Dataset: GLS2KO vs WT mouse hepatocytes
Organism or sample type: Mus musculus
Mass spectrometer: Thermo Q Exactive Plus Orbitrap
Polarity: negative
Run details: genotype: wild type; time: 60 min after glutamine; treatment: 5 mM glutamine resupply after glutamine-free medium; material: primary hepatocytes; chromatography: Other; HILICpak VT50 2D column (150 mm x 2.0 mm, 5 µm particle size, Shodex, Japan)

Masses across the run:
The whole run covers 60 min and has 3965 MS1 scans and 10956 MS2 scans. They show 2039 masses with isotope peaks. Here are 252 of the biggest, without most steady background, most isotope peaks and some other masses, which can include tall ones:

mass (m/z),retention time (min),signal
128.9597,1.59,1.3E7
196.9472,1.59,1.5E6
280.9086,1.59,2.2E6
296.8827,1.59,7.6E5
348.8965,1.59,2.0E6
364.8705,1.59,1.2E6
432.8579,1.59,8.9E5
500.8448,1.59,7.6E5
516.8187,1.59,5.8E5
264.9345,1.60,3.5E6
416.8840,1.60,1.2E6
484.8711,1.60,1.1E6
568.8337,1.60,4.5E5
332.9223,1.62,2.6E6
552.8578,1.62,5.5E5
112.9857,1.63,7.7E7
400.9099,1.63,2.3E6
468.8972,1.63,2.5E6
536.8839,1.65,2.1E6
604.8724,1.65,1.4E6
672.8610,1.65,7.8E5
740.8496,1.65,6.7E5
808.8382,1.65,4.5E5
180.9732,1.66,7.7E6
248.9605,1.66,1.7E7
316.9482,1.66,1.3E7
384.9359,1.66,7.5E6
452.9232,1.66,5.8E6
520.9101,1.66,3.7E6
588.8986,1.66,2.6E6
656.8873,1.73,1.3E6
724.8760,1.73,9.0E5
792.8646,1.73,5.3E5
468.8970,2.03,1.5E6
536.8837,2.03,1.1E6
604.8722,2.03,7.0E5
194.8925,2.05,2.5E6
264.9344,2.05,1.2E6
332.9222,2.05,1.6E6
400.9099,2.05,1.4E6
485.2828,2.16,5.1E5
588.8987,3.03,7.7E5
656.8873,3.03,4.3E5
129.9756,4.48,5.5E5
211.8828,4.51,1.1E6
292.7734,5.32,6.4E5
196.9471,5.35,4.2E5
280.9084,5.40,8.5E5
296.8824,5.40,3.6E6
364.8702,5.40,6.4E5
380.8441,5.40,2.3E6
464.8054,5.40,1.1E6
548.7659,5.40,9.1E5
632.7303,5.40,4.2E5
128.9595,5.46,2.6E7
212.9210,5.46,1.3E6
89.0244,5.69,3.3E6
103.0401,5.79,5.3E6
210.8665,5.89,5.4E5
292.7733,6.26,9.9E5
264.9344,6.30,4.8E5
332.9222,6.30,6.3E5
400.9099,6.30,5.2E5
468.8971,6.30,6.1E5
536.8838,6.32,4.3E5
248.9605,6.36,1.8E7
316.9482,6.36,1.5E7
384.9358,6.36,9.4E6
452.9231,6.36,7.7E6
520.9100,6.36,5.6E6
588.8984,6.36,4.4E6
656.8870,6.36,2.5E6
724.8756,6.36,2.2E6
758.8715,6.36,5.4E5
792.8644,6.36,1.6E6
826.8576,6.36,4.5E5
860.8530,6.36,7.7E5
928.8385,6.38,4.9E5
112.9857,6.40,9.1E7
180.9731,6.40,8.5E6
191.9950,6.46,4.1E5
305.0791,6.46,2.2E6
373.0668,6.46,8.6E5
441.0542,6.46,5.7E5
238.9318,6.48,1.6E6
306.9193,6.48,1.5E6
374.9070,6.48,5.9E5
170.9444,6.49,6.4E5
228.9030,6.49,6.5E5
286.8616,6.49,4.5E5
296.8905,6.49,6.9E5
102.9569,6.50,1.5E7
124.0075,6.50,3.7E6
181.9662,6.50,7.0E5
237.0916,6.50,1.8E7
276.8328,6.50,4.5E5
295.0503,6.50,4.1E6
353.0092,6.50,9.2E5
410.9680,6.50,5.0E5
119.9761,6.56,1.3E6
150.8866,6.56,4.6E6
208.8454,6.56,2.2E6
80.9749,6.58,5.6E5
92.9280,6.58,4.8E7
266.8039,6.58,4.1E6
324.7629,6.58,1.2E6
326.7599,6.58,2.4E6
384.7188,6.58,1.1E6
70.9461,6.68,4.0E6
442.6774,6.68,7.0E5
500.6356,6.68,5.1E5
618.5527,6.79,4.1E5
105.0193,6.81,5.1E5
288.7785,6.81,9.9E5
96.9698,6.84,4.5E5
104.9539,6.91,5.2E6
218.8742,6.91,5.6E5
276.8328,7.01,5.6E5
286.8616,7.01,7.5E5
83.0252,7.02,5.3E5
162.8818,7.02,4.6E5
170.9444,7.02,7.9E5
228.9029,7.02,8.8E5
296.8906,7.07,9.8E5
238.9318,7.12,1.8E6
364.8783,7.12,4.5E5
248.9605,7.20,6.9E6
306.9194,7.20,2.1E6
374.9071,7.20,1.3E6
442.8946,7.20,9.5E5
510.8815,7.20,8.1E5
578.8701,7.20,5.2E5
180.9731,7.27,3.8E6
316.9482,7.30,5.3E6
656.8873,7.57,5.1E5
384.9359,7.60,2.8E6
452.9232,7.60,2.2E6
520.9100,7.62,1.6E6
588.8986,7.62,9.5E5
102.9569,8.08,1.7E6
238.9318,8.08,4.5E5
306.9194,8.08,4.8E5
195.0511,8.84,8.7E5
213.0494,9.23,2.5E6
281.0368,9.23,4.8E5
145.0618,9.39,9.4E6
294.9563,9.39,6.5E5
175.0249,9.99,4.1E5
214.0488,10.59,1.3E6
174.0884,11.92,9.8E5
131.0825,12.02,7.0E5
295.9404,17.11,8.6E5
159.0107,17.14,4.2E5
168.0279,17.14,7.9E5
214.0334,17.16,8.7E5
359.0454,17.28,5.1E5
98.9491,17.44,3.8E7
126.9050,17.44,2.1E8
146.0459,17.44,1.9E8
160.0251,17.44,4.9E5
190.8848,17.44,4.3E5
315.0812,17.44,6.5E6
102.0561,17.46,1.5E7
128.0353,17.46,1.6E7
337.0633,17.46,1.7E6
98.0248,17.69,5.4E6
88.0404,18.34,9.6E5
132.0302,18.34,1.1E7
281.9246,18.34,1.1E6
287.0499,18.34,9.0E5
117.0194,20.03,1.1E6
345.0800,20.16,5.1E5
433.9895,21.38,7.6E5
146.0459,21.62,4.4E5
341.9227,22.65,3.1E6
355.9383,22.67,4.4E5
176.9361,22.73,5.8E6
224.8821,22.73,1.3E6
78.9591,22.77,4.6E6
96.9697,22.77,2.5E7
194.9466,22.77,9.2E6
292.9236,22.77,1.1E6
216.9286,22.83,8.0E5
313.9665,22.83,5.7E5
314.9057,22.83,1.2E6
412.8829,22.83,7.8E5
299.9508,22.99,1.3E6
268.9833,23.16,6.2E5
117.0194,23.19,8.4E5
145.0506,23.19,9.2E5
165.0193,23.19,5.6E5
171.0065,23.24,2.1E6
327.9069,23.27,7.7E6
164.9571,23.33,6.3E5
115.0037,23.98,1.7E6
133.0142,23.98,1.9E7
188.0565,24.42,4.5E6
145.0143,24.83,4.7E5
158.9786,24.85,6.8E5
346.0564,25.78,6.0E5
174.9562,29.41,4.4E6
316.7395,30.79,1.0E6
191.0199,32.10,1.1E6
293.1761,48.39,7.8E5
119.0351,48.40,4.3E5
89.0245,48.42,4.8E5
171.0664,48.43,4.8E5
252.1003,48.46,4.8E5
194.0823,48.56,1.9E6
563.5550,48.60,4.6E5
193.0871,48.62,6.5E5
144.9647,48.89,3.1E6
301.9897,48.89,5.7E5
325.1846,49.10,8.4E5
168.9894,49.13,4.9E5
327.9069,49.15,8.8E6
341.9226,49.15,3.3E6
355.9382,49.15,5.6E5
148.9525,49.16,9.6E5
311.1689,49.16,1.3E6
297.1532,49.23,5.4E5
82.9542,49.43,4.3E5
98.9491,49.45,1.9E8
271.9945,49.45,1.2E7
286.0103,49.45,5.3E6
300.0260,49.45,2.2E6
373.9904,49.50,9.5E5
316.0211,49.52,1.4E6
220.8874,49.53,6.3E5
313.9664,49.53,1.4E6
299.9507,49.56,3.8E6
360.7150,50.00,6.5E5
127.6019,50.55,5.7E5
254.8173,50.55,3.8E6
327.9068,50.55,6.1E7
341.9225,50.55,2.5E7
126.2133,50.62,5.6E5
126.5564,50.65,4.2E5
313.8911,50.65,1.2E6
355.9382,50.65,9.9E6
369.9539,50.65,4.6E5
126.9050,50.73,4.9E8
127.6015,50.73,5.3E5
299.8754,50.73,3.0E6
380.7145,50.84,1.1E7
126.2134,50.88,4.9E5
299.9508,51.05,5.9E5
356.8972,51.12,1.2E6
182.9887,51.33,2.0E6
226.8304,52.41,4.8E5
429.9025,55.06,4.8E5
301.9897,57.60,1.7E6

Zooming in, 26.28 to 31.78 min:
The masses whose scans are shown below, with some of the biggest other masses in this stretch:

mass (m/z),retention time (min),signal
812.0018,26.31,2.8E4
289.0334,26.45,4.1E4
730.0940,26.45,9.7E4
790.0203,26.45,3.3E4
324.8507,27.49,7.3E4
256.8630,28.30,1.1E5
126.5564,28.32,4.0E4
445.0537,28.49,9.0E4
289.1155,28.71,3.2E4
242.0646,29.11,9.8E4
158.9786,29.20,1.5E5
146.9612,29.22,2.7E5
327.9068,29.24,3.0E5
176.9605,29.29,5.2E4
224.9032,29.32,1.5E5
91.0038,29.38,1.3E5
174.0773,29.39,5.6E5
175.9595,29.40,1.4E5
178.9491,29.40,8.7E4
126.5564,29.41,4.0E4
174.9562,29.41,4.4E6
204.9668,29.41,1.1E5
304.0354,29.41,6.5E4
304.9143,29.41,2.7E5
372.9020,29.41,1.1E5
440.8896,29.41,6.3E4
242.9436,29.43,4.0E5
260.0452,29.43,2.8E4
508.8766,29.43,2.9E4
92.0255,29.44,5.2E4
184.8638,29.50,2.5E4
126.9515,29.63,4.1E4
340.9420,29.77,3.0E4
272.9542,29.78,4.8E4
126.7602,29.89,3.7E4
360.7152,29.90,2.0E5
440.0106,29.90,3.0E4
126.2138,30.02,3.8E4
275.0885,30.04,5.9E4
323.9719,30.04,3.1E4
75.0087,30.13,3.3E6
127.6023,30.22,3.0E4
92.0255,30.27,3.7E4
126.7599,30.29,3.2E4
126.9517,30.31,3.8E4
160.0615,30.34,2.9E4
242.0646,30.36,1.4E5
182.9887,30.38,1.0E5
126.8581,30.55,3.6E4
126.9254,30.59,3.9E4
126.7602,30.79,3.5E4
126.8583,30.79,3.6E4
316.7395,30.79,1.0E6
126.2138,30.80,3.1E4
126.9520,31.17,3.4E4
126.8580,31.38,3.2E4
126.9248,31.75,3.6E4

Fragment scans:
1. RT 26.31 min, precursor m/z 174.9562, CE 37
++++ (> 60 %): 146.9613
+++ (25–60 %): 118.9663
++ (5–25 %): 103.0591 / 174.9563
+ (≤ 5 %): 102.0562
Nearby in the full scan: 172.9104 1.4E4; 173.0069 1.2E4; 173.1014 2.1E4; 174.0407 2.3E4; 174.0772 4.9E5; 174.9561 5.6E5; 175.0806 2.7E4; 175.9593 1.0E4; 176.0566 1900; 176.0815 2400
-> Likely inorganic or metal-containing ion. Estimated probability 0.80.

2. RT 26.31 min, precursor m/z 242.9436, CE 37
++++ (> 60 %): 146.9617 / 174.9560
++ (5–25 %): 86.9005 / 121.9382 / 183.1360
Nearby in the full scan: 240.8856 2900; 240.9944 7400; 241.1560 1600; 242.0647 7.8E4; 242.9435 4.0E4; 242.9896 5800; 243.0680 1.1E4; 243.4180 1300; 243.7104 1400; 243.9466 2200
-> Likely inorganic or metal-containing ion. Estimated probability 0.65.

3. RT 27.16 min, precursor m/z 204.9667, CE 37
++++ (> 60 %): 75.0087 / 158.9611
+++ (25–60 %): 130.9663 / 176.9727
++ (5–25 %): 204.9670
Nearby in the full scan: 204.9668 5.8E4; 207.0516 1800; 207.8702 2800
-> Likely inorganic or metal-containing ion. Estimated probability 0.80.

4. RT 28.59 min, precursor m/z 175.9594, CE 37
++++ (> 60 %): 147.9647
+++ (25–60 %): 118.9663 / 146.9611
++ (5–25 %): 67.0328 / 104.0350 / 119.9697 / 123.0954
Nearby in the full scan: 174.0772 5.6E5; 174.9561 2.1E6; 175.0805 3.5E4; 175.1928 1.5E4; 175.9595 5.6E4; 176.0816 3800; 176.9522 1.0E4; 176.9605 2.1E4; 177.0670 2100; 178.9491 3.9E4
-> Likely inorganic or metal-containing ion. Estimated probability 0.80.

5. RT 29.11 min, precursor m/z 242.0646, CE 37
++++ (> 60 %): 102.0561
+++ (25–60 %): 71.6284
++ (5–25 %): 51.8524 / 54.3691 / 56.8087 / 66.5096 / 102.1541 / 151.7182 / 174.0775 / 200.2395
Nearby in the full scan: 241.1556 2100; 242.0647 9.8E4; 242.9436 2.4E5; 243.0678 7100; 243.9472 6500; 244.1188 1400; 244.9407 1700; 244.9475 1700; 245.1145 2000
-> Likely formula C7H13NO4 ([M-H+HCOONa]-, ion C8H13NNaO6-). Estimated probability 0.91. Class: Carboxylic acids and derivatives. Another ion of the same compound would help confirm this.
Peaks:
- m/z 102.0561 C4H8NO2-
- m/z 174.0775 C7H12NO4-

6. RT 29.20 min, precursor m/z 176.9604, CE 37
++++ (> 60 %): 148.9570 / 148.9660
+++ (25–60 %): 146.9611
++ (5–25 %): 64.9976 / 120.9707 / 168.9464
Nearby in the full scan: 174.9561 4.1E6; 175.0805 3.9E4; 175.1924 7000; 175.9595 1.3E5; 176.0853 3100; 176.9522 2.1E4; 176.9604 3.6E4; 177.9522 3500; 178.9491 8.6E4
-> Likely inorganic or metal-containing ion. Estimated probability 0.80.

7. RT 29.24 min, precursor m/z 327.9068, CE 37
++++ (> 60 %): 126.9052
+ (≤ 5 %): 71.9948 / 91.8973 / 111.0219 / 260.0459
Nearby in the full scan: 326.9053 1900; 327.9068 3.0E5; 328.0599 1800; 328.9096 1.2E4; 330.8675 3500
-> Likely inorganic or metal-containing ion. Estimated probability 0.65.

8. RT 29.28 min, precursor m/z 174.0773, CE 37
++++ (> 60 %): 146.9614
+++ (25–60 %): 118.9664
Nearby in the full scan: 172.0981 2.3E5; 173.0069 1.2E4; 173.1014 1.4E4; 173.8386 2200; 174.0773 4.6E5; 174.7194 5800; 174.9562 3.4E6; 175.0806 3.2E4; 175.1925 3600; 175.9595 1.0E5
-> Best ion formula, uncertain: C7H12NO4-. Some main peaks are unassigned, so the spectrum may be mixed.

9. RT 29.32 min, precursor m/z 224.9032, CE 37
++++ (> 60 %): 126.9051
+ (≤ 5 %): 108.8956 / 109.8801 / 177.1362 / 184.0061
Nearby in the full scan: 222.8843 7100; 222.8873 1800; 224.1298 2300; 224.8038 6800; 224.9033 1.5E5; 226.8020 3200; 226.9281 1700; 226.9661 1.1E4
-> Likely inorganic or metal-containing ion. Estimated probability 0.65.

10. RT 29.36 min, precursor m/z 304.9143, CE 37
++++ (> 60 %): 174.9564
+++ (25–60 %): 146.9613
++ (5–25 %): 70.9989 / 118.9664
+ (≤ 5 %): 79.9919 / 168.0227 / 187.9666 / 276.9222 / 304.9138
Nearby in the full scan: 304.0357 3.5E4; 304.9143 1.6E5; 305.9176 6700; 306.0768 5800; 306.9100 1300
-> Likely inorganic or metal-containing ion. A better scan would help confirm this. Estimated probability 0.78.

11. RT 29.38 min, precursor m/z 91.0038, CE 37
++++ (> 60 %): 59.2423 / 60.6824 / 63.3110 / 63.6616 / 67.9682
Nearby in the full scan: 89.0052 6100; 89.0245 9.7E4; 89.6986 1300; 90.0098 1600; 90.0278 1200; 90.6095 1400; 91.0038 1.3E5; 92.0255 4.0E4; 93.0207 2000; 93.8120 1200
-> Composition C2H3O4-; not identified further. Another ion of the same compound would help confirm this. Some main peaks are unassigned, so the spectrum may be mixed.

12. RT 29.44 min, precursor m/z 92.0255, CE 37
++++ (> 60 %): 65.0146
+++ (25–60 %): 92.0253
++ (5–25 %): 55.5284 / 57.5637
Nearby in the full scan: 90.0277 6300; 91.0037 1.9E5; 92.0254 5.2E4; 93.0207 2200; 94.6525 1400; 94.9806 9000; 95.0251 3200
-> Likely formula C4H3N3 ([M-H]-, ion C4H2N3-). Estimated probability 0.93. Class: Organonitrogen compounds. A better scan would help confirm this.
Chance of each structure for C4H3N3 [M-H]-:
- 2-(aminomethylidene)propanedinitrile, N#CC(C#N)=CN 43%
- 2-aminobut-2-enedinitrile, N#CC=C(N)C#N 4%
- 1H-pyrazole-4-carbonitrile, N#Cc1cn[nH]c1 3%
- not listed 50%
Peaks:
- m/z 65.0146 C3HN2-
- m/z 92.0253 C4H2N3- precursor

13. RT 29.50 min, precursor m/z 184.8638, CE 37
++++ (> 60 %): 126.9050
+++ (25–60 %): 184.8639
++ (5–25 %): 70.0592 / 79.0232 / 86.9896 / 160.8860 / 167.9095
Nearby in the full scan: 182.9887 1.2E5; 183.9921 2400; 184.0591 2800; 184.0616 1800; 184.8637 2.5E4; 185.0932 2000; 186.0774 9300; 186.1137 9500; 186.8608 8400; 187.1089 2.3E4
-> Likely inorganic or metal-containing ion. Estimated probability 0.65.

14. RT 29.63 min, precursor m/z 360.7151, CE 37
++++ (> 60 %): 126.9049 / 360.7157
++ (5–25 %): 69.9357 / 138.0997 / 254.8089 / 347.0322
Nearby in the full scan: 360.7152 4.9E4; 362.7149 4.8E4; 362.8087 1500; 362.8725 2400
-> Likely inorganic or metal-containing ion. Estimated probability 0.65.

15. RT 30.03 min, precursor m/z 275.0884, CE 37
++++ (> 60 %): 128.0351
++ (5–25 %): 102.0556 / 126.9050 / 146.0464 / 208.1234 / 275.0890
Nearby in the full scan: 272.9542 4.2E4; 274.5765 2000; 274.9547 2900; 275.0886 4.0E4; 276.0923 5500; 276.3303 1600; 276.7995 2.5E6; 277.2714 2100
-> Composition C10H15N2O7-; not identified further. Estimated probability 0.96. Class: Carboxylic acids and derivatives.
Peaks:
- m/z 102.0556 C4H8NO2-
- m/z 128.0351 C5H6NO3-
- m/z 146.0464 C5H8NO4-
- m/z 275.0890 C10H15N2O7- precursor

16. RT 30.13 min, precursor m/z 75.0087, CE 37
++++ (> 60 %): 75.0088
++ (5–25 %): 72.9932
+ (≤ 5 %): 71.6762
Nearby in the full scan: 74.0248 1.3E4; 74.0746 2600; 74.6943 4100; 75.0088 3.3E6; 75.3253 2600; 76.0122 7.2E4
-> Composition C2H3O3-; not identified further. May be an in-source fragment.

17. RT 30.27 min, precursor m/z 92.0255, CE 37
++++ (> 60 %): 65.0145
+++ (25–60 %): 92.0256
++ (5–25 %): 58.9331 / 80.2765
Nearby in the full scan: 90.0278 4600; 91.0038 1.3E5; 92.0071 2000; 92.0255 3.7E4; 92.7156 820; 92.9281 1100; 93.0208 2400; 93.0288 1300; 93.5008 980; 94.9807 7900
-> Likely formula C4H3N3 ([M-H]-, ion C4H2N3-). Estimated probability 0.93. Class: Organonitrogen compounds. A better scan would help confirm this.
Chance of each structure for C4H3N3 [M-H]-:
- 2-(aminomethylidene)propanedinitrile, N#CC(C#N)=CN 43%
- 2-aminobut-2-enedinitrile, N#CC=C(N)C#N 4%
- 1H-pyrazole-4-carbonitrile, N#Cc1cn[nH]c1 3%
- not listed 50%
Peaks:
- m/z 65.0145 C3HN2-
- m/z 92.0256 C4H2N3- precursor

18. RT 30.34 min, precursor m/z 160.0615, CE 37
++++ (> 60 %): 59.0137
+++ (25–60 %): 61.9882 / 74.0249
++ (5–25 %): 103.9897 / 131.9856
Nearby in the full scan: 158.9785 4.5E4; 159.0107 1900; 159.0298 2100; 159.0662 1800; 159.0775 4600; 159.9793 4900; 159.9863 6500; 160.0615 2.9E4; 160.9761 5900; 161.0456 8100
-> Composition C6H10NO4-; not identified further. Estimated probability 1.00.
Peaks:
- m/z 59.0137 C2H3O2-
- m/z 74.0249 C2H4NO2-

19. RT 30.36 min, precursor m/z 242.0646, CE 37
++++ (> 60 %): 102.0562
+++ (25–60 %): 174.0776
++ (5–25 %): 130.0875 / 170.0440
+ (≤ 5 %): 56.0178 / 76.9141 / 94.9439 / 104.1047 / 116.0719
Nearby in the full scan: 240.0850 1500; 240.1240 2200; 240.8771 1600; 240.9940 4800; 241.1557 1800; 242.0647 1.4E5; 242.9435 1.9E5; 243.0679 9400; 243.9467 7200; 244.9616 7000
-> Likely formula C7H13NO4 ([M-H+HCOONa]-, ion C8H13NNaO6-). Estimated probability 0.92. Class: Carboxylic acids and derivatives. Another ion of the same compound would help confirm this.
Peaks:
- m/z 102.0562 C4H8NO2-
- m/z 130.0875 C6H12NO2-
- m/z 170.0440 C5H9NNaO4-
- m/z 174.0776 C7H12NO4-

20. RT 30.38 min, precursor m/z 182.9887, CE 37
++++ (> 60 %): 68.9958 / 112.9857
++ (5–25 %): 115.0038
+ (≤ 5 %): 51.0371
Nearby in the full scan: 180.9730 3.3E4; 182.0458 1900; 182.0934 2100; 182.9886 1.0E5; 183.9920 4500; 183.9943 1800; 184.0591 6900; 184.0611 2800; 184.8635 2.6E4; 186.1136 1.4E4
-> Composition C3HF6O2-; not identified further. Estimated probability 0.92.
Peaks:
- m/z 68.9958 CF3-
- m/z 112.9857 C2F3O2-

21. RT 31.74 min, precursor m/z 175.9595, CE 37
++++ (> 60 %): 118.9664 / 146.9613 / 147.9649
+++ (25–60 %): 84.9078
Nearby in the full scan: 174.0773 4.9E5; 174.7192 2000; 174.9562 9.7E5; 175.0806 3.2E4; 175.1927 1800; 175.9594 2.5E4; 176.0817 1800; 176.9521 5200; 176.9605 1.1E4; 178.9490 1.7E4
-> Likely inorganic or metal-containing ion. Estimated probability 0.80.

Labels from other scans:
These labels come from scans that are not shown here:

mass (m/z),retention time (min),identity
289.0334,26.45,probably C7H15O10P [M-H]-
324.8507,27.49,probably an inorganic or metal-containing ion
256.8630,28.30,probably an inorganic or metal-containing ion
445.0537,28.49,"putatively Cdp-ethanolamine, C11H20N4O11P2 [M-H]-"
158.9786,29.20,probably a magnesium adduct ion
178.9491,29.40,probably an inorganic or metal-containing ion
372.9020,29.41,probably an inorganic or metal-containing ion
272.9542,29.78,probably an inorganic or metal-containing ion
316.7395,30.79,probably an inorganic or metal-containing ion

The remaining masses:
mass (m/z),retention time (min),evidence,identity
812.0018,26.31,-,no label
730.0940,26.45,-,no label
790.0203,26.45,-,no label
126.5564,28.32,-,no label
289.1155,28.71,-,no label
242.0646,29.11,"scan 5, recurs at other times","probably C7H13NO4 [M-H+HCOONa]- (perhaps background, or a peak's tail)"
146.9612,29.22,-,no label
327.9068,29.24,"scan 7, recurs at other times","probably an inorganic or metal-containing ion (perhaps background, or a peak's tail)"
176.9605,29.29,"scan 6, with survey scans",probably an isotope peak of 174.9562
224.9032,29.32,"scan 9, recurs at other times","probably an inorganic or metal-containing ion (perhaps background, or a peak's tail)"
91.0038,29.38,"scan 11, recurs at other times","probably C2H3O4- (the spectrum may be mixed) (perhaps background, or a peak's tail)"
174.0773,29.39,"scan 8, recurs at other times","tentatively C7H12NO4- (the spectrum may be mixed) (perhaps background, or a peak's tail)"
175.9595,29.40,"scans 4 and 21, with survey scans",probably an isotope peak of 174.9562
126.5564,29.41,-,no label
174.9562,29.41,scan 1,probably an inorganic or metal-containing ion
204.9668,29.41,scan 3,probably an inorganic or metal-containing ion
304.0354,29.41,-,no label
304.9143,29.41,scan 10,probably an inorganic or metal-containing ion
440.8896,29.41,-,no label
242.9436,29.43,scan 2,probably an inorganic or metal-containing ion
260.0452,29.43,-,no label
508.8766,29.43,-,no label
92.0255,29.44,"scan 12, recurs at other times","probably C4H3N3 [M-H]- (perhaps background, or a peak's tail)"
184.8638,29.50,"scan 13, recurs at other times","probably an inorganic or metal-containing ion (perhaps background, or a peak's tail)"
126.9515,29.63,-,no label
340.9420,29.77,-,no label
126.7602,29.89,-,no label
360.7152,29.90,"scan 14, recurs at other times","probably an inorganic or metal-containing ion (perhaps background, or a peak's tail)"
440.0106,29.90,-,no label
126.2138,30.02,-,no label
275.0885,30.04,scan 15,C10H15N2O7-
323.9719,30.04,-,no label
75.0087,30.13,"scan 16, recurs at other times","probably C2H3O3- (perhaps background, or a peak's tail)"
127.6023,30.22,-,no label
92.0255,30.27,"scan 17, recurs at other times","probably C4H3N3 [M-H]- (perhaps background, or a peak's tail)"
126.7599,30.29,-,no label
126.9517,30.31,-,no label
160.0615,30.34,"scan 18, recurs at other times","C6H10NO4- (perhaps background, or a peak's tail)"
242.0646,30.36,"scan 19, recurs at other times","probably C7H13NO4 [M-H+HCOONa]- (perhaps background, or a peak's tail)"
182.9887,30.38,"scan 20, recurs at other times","C3HF6O2- (perhaps background, or a peak's tail)"
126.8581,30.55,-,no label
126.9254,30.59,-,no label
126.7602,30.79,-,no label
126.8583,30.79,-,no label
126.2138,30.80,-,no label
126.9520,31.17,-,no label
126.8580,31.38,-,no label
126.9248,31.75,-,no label